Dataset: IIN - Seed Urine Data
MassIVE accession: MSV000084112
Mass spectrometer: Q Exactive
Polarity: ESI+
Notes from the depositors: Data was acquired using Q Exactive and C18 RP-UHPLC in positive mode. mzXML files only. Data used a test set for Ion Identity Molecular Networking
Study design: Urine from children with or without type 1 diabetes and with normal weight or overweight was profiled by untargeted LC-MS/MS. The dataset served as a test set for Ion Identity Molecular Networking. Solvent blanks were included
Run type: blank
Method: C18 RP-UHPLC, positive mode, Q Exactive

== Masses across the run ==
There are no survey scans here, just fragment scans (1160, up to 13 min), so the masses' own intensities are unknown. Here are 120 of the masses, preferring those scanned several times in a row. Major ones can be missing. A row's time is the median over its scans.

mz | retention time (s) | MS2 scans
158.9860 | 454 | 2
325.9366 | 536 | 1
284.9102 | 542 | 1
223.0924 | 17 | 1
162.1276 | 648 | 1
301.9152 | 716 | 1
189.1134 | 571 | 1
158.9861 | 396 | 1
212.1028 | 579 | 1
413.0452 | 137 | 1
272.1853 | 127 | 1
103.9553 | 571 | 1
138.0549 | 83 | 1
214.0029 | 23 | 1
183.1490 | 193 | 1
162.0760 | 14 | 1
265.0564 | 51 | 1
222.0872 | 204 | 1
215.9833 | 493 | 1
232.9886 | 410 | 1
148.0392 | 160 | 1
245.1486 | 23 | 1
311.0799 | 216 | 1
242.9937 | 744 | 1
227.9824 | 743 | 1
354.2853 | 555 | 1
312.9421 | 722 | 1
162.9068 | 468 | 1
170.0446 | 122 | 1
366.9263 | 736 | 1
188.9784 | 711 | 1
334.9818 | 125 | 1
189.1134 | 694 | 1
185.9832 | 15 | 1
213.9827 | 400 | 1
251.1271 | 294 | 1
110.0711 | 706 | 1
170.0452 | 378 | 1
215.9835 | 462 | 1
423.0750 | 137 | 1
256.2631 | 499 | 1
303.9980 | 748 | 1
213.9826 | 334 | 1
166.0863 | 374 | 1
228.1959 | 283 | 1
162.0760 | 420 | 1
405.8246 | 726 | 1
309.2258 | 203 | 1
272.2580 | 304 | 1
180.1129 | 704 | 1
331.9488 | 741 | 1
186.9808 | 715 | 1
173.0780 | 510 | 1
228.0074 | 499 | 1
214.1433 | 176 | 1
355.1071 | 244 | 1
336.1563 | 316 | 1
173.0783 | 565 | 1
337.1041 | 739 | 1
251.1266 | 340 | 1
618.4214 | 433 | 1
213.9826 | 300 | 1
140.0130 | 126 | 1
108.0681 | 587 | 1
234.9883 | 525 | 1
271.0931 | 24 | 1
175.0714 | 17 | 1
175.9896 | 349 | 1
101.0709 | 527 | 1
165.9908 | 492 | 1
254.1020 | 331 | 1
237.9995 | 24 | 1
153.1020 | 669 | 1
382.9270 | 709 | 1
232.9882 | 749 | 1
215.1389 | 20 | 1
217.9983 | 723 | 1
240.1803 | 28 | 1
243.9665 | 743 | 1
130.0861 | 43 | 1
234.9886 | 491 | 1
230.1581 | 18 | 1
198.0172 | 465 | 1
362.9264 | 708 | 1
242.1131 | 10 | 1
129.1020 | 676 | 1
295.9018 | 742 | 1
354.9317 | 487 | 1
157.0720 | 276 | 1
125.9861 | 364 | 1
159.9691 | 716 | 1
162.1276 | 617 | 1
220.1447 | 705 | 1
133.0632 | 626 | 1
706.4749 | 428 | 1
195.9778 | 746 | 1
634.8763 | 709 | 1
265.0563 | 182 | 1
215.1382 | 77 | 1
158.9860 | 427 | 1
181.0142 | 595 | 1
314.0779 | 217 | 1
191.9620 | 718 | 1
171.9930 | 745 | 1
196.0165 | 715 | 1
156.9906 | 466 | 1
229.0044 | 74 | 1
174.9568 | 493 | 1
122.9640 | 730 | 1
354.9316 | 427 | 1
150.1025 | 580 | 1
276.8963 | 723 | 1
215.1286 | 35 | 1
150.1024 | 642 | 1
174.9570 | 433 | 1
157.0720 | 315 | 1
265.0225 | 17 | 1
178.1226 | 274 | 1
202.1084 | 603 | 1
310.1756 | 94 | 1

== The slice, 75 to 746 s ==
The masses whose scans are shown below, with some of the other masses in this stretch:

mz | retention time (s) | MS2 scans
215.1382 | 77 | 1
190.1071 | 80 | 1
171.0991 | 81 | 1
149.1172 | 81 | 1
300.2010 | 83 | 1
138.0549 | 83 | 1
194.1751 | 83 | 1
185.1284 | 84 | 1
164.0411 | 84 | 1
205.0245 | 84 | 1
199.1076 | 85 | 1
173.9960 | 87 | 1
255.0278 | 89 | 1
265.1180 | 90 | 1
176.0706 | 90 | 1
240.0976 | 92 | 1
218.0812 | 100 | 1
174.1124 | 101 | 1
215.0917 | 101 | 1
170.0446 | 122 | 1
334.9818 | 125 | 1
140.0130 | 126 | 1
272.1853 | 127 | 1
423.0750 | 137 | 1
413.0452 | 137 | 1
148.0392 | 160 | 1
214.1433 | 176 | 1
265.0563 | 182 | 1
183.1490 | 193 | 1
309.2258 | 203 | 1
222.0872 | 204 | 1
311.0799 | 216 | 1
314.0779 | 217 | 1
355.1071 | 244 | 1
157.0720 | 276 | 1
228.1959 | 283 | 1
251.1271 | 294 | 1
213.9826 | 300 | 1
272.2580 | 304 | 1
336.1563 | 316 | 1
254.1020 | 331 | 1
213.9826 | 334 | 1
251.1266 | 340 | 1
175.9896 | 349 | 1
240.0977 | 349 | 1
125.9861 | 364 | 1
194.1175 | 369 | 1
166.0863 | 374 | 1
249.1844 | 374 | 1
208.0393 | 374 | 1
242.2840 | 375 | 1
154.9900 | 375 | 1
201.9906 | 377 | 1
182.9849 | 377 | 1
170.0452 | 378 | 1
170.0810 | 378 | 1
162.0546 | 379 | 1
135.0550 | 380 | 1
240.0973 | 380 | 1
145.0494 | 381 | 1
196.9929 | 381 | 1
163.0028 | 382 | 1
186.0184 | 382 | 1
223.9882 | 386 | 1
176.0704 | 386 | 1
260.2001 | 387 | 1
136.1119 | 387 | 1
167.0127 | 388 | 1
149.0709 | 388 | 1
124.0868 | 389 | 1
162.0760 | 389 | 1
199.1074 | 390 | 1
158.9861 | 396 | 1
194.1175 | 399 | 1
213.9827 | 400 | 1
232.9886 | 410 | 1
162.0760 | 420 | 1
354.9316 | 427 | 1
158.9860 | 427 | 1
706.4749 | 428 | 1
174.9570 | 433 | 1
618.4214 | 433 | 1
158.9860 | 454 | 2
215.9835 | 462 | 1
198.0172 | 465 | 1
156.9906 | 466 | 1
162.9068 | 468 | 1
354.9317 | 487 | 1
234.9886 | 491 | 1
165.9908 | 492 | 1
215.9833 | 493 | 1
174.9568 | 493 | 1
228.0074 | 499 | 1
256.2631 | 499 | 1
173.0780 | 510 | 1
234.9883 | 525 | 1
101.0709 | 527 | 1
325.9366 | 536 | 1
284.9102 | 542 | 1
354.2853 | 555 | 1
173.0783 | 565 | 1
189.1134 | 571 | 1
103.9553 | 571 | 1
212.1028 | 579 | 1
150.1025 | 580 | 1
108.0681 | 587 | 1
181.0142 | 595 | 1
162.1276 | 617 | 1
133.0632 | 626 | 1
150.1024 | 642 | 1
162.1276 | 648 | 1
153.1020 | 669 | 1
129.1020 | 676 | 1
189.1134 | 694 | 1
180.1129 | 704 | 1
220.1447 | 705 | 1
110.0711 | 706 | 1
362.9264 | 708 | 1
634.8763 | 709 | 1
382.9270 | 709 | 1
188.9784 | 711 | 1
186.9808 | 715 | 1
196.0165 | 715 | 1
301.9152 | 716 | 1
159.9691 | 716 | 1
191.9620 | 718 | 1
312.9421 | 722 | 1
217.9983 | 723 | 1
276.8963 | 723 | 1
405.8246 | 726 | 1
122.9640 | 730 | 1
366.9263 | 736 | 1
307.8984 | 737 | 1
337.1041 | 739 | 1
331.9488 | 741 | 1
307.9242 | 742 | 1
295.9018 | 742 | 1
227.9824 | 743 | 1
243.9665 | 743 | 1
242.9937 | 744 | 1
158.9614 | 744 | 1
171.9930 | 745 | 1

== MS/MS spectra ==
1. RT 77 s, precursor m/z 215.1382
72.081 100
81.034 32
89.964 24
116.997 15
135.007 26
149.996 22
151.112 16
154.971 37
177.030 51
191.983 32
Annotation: Best ion formula, uncertain: C10H19N2O3+. Another ion of the same compound would help confirm this. Some main peaks are unassigned, so the spectrum may be mixed.

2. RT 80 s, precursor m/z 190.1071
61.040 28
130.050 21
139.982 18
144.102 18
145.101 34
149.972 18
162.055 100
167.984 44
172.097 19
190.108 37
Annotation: Composition C8H16NO4+; not identified further. Some main peaks are unassigned, so the spectrum may be mixed.

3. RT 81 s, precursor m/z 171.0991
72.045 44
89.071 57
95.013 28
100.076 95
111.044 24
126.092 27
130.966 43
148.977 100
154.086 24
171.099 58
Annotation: Composition C7H16NaO3+; not identified further. Another ion of the same compound would help confirm this. Some main peaks are unassigned, so the spectrum may be mixed.

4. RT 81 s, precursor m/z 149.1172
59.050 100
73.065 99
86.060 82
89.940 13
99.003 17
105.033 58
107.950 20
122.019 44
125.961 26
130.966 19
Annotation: Ion C7H17O3+, likely [M+H]+ of C7H16O3; structure open.

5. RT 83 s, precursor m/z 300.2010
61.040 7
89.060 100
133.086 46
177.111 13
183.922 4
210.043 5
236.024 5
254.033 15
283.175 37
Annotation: [M+NH4]+ of C12H26O7, probably Hexaethylene glycol, OCCOCCOCCOCCOCCOCCO. Confidence 0.76.
Annotated peaks: 283.175 C12H27O7+ (loss of NH3); 133.086 C6H13O3+ from *CCOCCOCCO; 89.060 C4H9O2+ from *CCOCCO
Ranked candidates for C12H26O7 [M+NH4]+: Hexaethylene glycol, OCCOCCOCCOCCOCCOCCO 76%; something else 24%

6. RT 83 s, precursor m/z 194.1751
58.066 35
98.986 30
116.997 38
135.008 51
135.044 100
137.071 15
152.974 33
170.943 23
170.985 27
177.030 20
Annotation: No confident match or formula.

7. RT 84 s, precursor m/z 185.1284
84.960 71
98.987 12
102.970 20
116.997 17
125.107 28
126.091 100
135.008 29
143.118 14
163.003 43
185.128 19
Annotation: Ion C9H17N2O2+, likely [M+H]+ of C9H16N2O2; structure open.

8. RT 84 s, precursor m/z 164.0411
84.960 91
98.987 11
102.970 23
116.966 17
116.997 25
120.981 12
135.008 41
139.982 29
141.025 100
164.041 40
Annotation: No confident match or formula.

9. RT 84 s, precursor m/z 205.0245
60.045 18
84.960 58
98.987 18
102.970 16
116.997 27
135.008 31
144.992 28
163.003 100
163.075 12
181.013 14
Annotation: Likely calcium adduct ion: CaC3H9N4O4+. Confidence 0.82.

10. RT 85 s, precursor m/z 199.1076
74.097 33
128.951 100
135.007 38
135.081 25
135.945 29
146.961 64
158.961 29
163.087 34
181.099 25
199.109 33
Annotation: Best ion formula, uncertain: C9H15N2O3+. Another ion of the same compound would help confirm this. Some main peaks are unassigned, so the spectrum may be mixed.

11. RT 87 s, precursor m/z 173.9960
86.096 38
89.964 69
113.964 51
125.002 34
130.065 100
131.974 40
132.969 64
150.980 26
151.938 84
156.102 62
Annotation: Not annotated.

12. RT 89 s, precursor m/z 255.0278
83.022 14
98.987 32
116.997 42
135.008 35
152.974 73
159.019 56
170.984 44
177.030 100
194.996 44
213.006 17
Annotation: Ranked ion formulas (unconfirmed): C9H8ClN4O3+ 0.19.

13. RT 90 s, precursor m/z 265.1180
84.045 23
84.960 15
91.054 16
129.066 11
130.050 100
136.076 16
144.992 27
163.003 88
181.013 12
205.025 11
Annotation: [M+H]+ of C13H16N2O4, probably Phenylacetylglutamine, NC(=O)CCC(NC(=O)Cc1ccccc1)C(=O)O. Confidence 0.90.
Annotated peaks: 136.076 C8H10NO+ from *NC(=O)Cc1ccccc1; 130.050 C5H8NO3+ from *C(CCC(N)=O)C(=O)O; 129.066 C5H9N2O2+; 91.054 C7H7+ benzyl/tropylium; 84.045 C4H6NO+
Ranked candidates for C13H16N2O4 [M+H]+: Phenylacetylglutamine, NC(=O)CCC(NC(=O)Cc1ccccc1)C(=O)O 90%; something else 10%

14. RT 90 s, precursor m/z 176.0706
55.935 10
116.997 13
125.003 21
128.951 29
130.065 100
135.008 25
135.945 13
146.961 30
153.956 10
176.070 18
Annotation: Tentatively Indole-3-acetic acid, O=C(O)Cc1c[nH]c2ccccc12 (C10H9NO2, [M+H]+).

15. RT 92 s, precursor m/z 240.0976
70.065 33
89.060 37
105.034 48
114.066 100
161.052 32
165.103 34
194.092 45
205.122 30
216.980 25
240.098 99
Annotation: Best ion formula, uncertain: C10H14N3O4+. Confidence 0.62.
Annotated peaks: 240.098 precursor; 194.092 C9H12N3O2+ (loss of CH2O2); 165.103 C9H13N2O+ (loss of CHNO3); 114.066 C4H8N3O+; 105.034 C7H5O+; 89.060 C4H9O2+; 70.065 C4H8N+

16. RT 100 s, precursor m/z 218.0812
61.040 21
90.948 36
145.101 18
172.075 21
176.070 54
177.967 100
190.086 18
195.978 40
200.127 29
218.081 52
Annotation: Best ion formula, uncertain: C12H12NO3+. Some main peaks are unassigned, so the spectrum may be mixed.

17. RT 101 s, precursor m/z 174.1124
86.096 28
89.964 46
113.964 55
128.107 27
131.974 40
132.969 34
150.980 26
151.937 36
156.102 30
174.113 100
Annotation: Ion C8H16NO3+, likely [M+H]+ of C8H15NO3; structure open. Some main peaks are unassigned, so the spectrum may be mixed.

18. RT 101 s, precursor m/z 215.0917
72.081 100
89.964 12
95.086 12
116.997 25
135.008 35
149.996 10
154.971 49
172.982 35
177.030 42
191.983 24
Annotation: Composition C10H15O5+; not identified further. This scan alone may not settle the call. Some main peaks are unassigned, so the spectrum may be mixed.

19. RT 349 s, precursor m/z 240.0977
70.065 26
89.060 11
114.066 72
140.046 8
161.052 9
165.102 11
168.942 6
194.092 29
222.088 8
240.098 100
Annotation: Best ion formula, uncertain: C10H14N3O4+. Confidence 0.52.
Annotated peaks: 240.098 precursor; 222.088 C10H12N3O3+ (loss of H2O); 194.092 C9H12N3O2+ (loss of CH2O2); 165.102 C9H13N2O+ (loss of CHNO3); 140.046 C5H6N3O2+; 114.066 C4H8N3O+; 89.060 C4H9O2+; 70.065 C4H8N+

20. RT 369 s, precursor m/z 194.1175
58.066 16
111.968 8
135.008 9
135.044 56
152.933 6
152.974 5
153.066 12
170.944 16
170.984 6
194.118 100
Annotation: Composition C11H16NO2+; not identified further. Confidence 0.96.
Annotated peaks: 194.118 precursor; 135.044 C8H7O2+ (loss of C3H9N); 58.066 C3H8N+

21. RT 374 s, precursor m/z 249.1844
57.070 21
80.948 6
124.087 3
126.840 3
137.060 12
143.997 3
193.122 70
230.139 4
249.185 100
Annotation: [M+H]+ of C16H24O2, probably 3',5'-Bis(tert-butyl)-4'-hydroxyacetophenone, CC(=O)c1cc(C(C)(C)C)c(O)c(C(C)(C)C)c1. Confidence 0.75.
Annotated peaks: 249.185 precursor; 193.122 C12H17O2+ from *c1cc(C(C)=O)cc(C(C)(C)C)c1O; 137.060 C8H9O2+; 57.070 C4H9+ from *C(C)(C)C
Ranked candidates for C16H24O2 [M+H]+: 3',5'-Bis(tert-butyl)-4'-hydroxyacetophenone, CC(=O)c1cc(C(C)(C)C)c(O)c(C(C)(C)C)c1 75%; 1-(3,5-ditert-butyl-2-hydroxyphenyl)ethanone, CC(=O)c1cc(C(C)(C)C)cc(C(C)(C)C)c1O 3%; 7-tert-butyl-2,2,8-trimethyl-3,4-dihydrochromen-6-ol, Cc1c2c(cc(O)c1C(C)(C)C)CCC(C)(C)O2 3%; something else 19%

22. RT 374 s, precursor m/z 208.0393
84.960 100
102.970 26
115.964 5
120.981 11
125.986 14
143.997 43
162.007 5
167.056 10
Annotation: Likely calcium adduct ion: CaC7H10N3O2+. Confidence 0.80.

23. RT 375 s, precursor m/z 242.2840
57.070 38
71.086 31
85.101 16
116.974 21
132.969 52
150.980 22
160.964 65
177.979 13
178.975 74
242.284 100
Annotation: Composition C16H36N+; not identified further. Some main peaks are unassigned, so the spectrum may be mixed.

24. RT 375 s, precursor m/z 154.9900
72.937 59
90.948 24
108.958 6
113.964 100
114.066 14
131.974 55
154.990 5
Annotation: Reads as inorganic or metal-containing ion. Confidence 0.80.

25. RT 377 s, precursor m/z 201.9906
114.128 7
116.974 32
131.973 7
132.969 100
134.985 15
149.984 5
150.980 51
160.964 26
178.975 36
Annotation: Reads as inorganic or metal-containing ion. Confidence 0.80.

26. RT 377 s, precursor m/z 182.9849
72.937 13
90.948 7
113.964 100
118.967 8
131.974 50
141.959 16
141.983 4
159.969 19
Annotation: Reads as inorganic or metal-containing ion. Confidence 0.80.

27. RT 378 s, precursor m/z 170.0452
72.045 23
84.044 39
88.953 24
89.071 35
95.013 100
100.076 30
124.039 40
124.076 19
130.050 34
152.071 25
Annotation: [M+H]+ of C7H7NO4; probably N-(2-furoyl)glycine, O=C(O)CNC(=O)c1ccco1 or a near isomer. Confidence 0.75.
Annotated peaks: 124.039 C6H6NO2+ (loss of CH2O2); 95.013 C5H3O2+ (loss of C2H5NO2); 84.044 C4H6NO+ (loss of C3H2O3); 72.045 C3H6NO+ (loss of C4H2O3)
Ranked candidates for C7H7NO4 [M+H]+: N-(2-furoyl)glycine, O=C(O)CNC(=O)c1ccco1 50%; something else 50%

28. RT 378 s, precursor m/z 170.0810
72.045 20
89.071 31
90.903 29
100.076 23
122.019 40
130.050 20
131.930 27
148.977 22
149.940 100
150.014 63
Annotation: Composition C8H12NO3+; not identified further. This scan alone may not settle the call. Some main peaks are unassigned, so the spectrum may be mixed.

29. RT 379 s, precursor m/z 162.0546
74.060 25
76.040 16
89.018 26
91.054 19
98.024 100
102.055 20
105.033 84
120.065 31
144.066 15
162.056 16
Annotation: Best ion formula, uncertain: C9H8NO2+. Confidence 0.79.
Annotated peaks: 162.056 precursor; 105.033 C7H5O+ (loss of C2H3NO); 98.024 C4H4NO2+ (loss of C5H4); 91.054 C7H7+ (loss of C2HNO2)
Ranked candidates: Hippuric acid, O=C(O)CNC(=O)c1ccccc1 as [M+H-H2O]+ 17%; 2-phenyloxazol-5(4H)-one, O=C1CN=C(c2ccccc2)O1 as [M+H]+ 7%; something else 76%

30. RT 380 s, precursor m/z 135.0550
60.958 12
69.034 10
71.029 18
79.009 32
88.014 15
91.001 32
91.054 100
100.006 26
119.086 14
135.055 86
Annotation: Best ion formula, uncertain: C7H7N2O+.

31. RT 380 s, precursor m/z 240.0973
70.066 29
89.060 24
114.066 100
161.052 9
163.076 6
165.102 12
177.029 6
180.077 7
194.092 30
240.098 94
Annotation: Best ion formula, uncertain: C10H14N3O4+. Confidence 0.61.
Annotated peaks: 240.098 precursor; 194.092 C9H12N3O2+ (loss of CH2O2); 180.077 C8H10N3O2+ (loss of C2H4O2); 177.029 C8H5N2O3+; 165.102 C9H13N2O+ (loss of CHNO3); 114.066 C4H8N3O+; 89.060 C4H9O2+; 70.066 C4H8N+

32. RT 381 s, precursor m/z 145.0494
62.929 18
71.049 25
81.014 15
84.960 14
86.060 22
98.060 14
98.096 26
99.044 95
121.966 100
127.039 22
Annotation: Composition C6H9O4+; not identified further. Some main peaks are unassigned, so the spectrum may be mixed.

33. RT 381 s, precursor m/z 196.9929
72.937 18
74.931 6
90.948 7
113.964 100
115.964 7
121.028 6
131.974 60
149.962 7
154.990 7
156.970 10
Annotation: Reads as inorganic or metal-containing ion. Confidence 0.80.

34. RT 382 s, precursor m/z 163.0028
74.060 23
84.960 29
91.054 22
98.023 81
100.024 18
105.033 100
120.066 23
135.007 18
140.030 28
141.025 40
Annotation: Losses from the precursor: CO to 135.007. Low-mass fragments fit 98.023 C4H4NO2+.

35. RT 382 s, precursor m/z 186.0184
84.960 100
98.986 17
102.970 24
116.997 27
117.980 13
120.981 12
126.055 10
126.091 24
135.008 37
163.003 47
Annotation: Reads as inorganic or metal-containing ion. This scan alone may not settle the call. Confidence 0.78.

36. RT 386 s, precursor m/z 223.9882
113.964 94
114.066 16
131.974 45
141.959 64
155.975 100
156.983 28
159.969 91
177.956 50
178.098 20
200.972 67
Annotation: Reads as inorganic or metal-containing ion. Confidence 0.80.

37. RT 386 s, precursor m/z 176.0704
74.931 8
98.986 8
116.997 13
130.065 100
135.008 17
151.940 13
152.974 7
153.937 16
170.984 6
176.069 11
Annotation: [M+H]+ of C10H9NO2, probably Indole-3-acetic acid, O=C(O)Cc1c[nH]c2ccccc12. Confidence 0.78. Class: Indoles and derivatives.
Annotated peaks: 176.069 precursor; 130.065 C9H8N+ indolylmethyl (quinolinium)
Ranked candidates for C10H9NO2 [M+H]+: Indole-3-acetic acid, O=C(O)Cc1c[nH]c2ccccc12 78%; something else 22%

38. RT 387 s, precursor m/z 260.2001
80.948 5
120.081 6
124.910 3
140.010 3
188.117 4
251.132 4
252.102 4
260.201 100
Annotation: Composition C17H26NO+; not identified further. This scan alone may not settle the call.

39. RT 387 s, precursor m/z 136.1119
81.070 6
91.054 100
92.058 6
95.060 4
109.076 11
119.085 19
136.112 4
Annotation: Composition C9H14N+; not identified further. Confidence 1.00.
Annotated peaks: 136.112 precursor; 119.085 C9H11+ (loss of NH3); 91.054 C7H7+ (loss of C2H7N); 81.070 C6H9+ (loss of C3H5N)

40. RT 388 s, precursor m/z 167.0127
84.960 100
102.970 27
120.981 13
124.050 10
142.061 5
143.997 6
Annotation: Reads as inorganic or metal-containing ion. This scan alone may not settle the call. Confidence 0.78.

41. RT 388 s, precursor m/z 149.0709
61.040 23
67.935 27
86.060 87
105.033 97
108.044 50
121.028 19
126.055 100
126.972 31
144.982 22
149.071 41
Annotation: Best ion formula, uncertain: C8H9N2O+.

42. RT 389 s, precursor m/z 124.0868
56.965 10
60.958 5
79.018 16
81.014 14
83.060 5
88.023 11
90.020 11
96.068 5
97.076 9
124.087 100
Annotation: Best ion formula, uncertain: C6H10N3+.

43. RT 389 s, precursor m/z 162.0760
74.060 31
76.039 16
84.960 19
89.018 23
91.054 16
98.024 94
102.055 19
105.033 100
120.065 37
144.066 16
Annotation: Ion C6H12NO4+, likely [M+H]+ of C6H11NO4; structure open.

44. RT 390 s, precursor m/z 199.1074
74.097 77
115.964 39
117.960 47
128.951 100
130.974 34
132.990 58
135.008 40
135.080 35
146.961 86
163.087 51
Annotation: Composition C9H15N2O3+; not identified further. Another ion of the same compound would help confirm this. Some main peaks are unassigned, so the spectrum may be mixed.

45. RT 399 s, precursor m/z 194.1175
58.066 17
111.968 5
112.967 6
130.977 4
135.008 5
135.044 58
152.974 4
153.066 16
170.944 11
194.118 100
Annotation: Composition C11H16NO2+; not identified further. Confidence 0.96.
Annotated peaks: 194.118 precursor; 135.044 C8H7O2+ (loss of C3H9N); 58.066 C3H8N+

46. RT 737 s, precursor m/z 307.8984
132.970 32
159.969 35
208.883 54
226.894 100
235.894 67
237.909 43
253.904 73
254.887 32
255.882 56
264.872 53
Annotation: Reads as inorganic or metal-containing ion. Confidence 0.80.

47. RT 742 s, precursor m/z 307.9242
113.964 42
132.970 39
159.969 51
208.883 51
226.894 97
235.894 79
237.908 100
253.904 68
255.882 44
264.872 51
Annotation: Reads as inorganic or metal-containing ion. Confidence 0.65.

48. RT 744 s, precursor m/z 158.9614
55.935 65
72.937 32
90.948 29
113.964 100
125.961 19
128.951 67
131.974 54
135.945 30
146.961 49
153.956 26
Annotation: Reads as salt cluster ion. Confidence 0.80.

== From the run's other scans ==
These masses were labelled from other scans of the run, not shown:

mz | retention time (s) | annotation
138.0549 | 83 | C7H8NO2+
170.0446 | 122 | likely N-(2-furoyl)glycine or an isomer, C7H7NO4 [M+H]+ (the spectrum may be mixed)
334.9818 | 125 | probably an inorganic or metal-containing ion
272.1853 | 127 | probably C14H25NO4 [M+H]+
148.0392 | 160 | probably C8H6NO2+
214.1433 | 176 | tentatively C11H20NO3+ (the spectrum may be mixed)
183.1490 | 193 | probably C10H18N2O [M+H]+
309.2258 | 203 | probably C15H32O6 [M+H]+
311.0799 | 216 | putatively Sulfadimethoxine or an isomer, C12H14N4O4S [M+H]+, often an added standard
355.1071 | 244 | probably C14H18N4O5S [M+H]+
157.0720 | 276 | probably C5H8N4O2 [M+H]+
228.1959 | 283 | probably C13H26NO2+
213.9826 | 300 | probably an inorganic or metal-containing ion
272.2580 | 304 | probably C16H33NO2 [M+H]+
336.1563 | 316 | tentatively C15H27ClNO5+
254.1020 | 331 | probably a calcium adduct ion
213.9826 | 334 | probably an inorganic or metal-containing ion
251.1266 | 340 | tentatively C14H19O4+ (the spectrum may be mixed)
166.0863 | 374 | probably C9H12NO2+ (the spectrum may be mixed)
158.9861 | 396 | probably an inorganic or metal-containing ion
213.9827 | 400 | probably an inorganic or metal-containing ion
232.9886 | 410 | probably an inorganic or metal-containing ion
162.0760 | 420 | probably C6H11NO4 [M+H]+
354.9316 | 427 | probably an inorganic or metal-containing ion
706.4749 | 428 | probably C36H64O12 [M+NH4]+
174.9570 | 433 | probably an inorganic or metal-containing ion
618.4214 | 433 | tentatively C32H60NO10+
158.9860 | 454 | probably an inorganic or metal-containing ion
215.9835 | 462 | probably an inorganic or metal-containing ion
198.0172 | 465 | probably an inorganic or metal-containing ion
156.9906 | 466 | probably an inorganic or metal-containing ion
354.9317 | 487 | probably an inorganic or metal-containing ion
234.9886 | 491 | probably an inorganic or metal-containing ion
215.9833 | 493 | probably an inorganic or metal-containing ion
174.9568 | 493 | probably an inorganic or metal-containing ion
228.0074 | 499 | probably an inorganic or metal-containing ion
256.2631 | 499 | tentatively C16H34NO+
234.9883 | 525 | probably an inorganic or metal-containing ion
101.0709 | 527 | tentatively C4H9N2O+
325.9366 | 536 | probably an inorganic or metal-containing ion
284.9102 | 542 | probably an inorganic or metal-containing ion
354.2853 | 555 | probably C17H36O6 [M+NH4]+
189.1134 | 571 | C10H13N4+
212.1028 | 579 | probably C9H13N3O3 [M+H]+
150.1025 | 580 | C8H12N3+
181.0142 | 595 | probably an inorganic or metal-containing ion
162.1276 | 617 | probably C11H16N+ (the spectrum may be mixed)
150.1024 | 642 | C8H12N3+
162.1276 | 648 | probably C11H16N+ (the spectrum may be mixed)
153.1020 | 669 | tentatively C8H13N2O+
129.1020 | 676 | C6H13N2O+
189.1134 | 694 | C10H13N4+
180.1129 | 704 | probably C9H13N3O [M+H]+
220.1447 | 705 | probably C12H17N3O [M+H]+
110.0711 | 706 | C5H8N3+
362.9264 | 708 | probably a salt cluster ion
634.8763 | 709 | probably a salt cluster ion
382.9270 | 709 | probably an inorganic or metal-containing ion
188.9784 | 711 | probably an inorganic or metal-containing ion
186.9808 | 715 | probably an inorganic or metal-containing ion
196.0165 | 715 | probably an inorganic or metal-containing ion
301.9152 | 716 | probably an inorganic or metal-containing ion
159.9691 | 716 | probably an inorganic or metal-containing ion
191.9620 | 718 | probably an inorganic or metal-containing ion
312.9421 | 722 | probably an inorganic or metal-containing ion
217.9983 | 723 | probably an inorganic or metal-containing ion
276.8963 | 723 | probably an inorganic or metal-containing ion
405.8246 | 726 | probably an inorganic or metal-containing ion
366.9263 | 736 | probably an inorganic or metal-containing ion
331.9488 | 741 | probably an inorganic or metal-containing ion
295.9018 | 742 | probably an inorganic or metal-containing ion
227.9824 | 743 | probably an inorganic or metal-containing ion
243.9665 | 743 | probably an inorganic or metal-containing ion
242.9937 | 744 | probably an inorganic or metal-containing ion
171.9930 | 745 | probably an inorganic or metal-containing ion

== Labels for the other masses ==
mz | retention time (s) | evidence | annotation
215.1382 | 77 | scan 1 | tentatively C10H19N2O3+ (the spectrum may be mixed)
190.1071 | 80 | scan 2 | probably C8H16NO4+ (the spectrum may be mixed)
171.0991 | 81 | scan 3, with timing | probably [M+Na]+ of the molecule that gives 149.1172 (C7H16O3)
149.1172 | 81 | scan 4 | probably C7H16O3 [M+H]+
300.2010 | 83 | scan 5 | likely Hexaethylene glycol, C12H26O7 [M+NH4]+, usually a lab contaminant
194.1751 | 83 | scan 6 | unassigned
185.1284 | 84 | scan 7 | probably C9H16N2O2 [M+H]+
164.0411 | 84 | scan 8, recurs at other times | unassigned (perhaps background, or a peak's tail)
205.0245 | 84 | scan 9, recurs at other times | probably a calcium adduct ion (perhaps background, or a peak's tail)
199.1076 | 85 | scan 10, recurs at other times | tentatively C9H15N2O3+ (the spectrum may be mixed) (perhaps background, or a peak's tail)
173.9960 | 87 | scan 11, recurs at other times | unassigned (perhaps background, or a peak's tail)
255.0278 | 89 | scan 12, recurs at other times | unassigned (perhaps background, or a peak's tail)
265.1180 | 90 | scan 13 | likely Phenylacetylglutamine, C13H16N2O4 [M+H]+
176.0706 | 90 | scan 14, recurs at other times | tentatively Indole-3-acetic acid, C10H9NO2 [M+H]+ (perhaps background, or a peak's tail)
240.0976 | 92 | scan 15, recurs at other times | tentatively C10H14N3O4+ (perhaps background, or a peak's tail)
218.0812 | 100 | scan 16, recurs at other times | tentatively C12H12NO3+ (the spectrum may be mixed) (perhaps background, or a peak's tail)
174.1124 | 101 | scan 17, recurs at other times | probably C8H15NO3 [M+H]+ (the spectrum may be mixed) (perhaps background, or a peak's tail)
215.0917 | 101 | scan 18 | probably C10H15O5+ (the spectrum may be mixed)
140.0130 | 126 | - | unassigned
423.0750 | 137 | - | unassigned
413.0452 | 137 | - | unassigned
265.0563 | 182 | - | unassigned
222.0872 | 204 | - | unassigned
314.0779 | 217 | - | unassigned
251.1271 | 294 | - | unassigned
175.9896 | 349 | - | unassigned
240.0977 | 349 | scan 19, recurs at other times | tentatively C10H14N3O4+ (perhaps background, or a peak's tail)
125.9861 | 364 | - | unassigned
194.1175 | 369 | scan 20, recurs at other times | C11H16NO2+ (perhaps background, or a peak's tail)
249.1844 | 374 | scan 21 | likely 3',5'-Bis(tert-butyl)-4'-hydroxyacetophenone, C16H24O2 [M+H]+, usually a lab contaminant
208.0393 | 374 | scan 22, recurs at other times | probably a calcium adduct ion (perhaps background, or a peak's tail)
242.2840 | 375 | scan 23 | probably C16H36N+ (the spectrum may be mixed)
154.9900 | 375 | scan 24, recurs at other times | probably an inorganic or metal-containing ion (perhaps background, or a peak's tail)
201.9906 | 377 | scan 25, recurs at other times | probably an inorganic or metal-containing ion (perhaps background, or a peak's tail)
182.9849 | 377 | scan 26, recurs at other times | probably an inorganic or metal-containing ion (perhaps background, or a peak's tail)
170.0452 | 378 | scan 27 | likely N-(2-furoyl)glycine or an isomer, C7H7NO4 [M+H]+
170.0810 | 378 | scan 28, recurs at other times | probably C8H12NO3+ (the spectrum may be mixed) (perhaps background, or a peak's tail)
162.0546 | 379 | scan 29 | tentatively C9H8NO2+
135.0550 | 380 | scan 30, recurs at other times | tentatively C7H7N2O+ (perhaps background, or a peak's tail)
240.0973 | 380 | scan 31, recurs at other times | tentatively C10H14N3O4+ (perhaps background, or a peak's tail)
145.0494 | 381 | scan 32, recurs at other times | probably C6H9O4+ (the spectrum may be mixed) (perhaps background, or a peak's tail)
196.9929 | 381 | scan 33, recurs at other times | probably an inorganic or metal-containing ion (perhaps background, or a peak's tail)
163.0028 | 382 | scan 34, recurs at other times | unassigned (perhaps background, or a peak's tail)
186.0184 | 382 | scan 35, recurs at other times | probably an inorganic or metal-containing ion (perhaps background, or a peak's tail)
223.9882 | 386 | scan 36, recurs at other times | probably an inorganic or metal-containing ion (perhaps background, or a peak's tail)
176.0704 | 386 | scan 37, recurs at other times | likely Indole-3-acetic acid, C10H9NO2 [M+H]+ (perhaps background, or a peak's tail)
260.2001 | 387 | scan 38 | probably C17H26NO+
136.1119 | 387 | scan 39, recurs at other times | C9H14N+ (perhaps background, or a peak's tail)
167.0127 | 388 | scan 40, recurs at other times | probably an inorganic or metal-containing ion (perhaps background, or a peak's tail)
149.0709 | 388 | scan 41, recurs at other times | tentatively C8H9N2O+ (perhaps background, or a peak's tail)
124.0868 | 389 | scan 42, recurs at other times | tentatively C6H10N3+ (perhaps background, or a peak's tail)
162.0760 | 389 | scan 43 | probably C6H11NO4 [M+H]+
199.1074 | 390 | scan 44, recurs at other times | probably C9H15N2O3+ (the spectrum may be mixed) (perhaps background, or a peak's tail)
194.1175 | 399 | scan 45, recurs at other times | C11H16NO2+ (perhaps background, or a peak's tail)
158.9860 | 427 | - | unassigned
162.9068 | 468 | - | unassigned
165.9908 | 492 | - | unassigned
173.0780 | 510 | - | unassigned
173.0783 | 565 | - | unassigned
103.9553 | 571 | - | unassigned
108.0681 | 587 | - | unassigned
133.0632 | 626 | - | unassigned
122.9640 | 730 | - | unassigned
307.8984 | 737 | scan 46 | probably an inorganic or metal-containing ion
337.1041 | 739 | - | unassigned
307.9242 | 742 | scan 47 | probably an inorganic or metal-containing ion
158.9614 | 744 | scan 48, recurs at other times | probably a salt cluster ion (perhaps background, or a peak's tail)

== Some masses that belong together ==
- At 81 s, 2 masses probably come from one molecule, C7H16O3: 149.1172 [M+H]+ and 171.0991 [M+Na]+.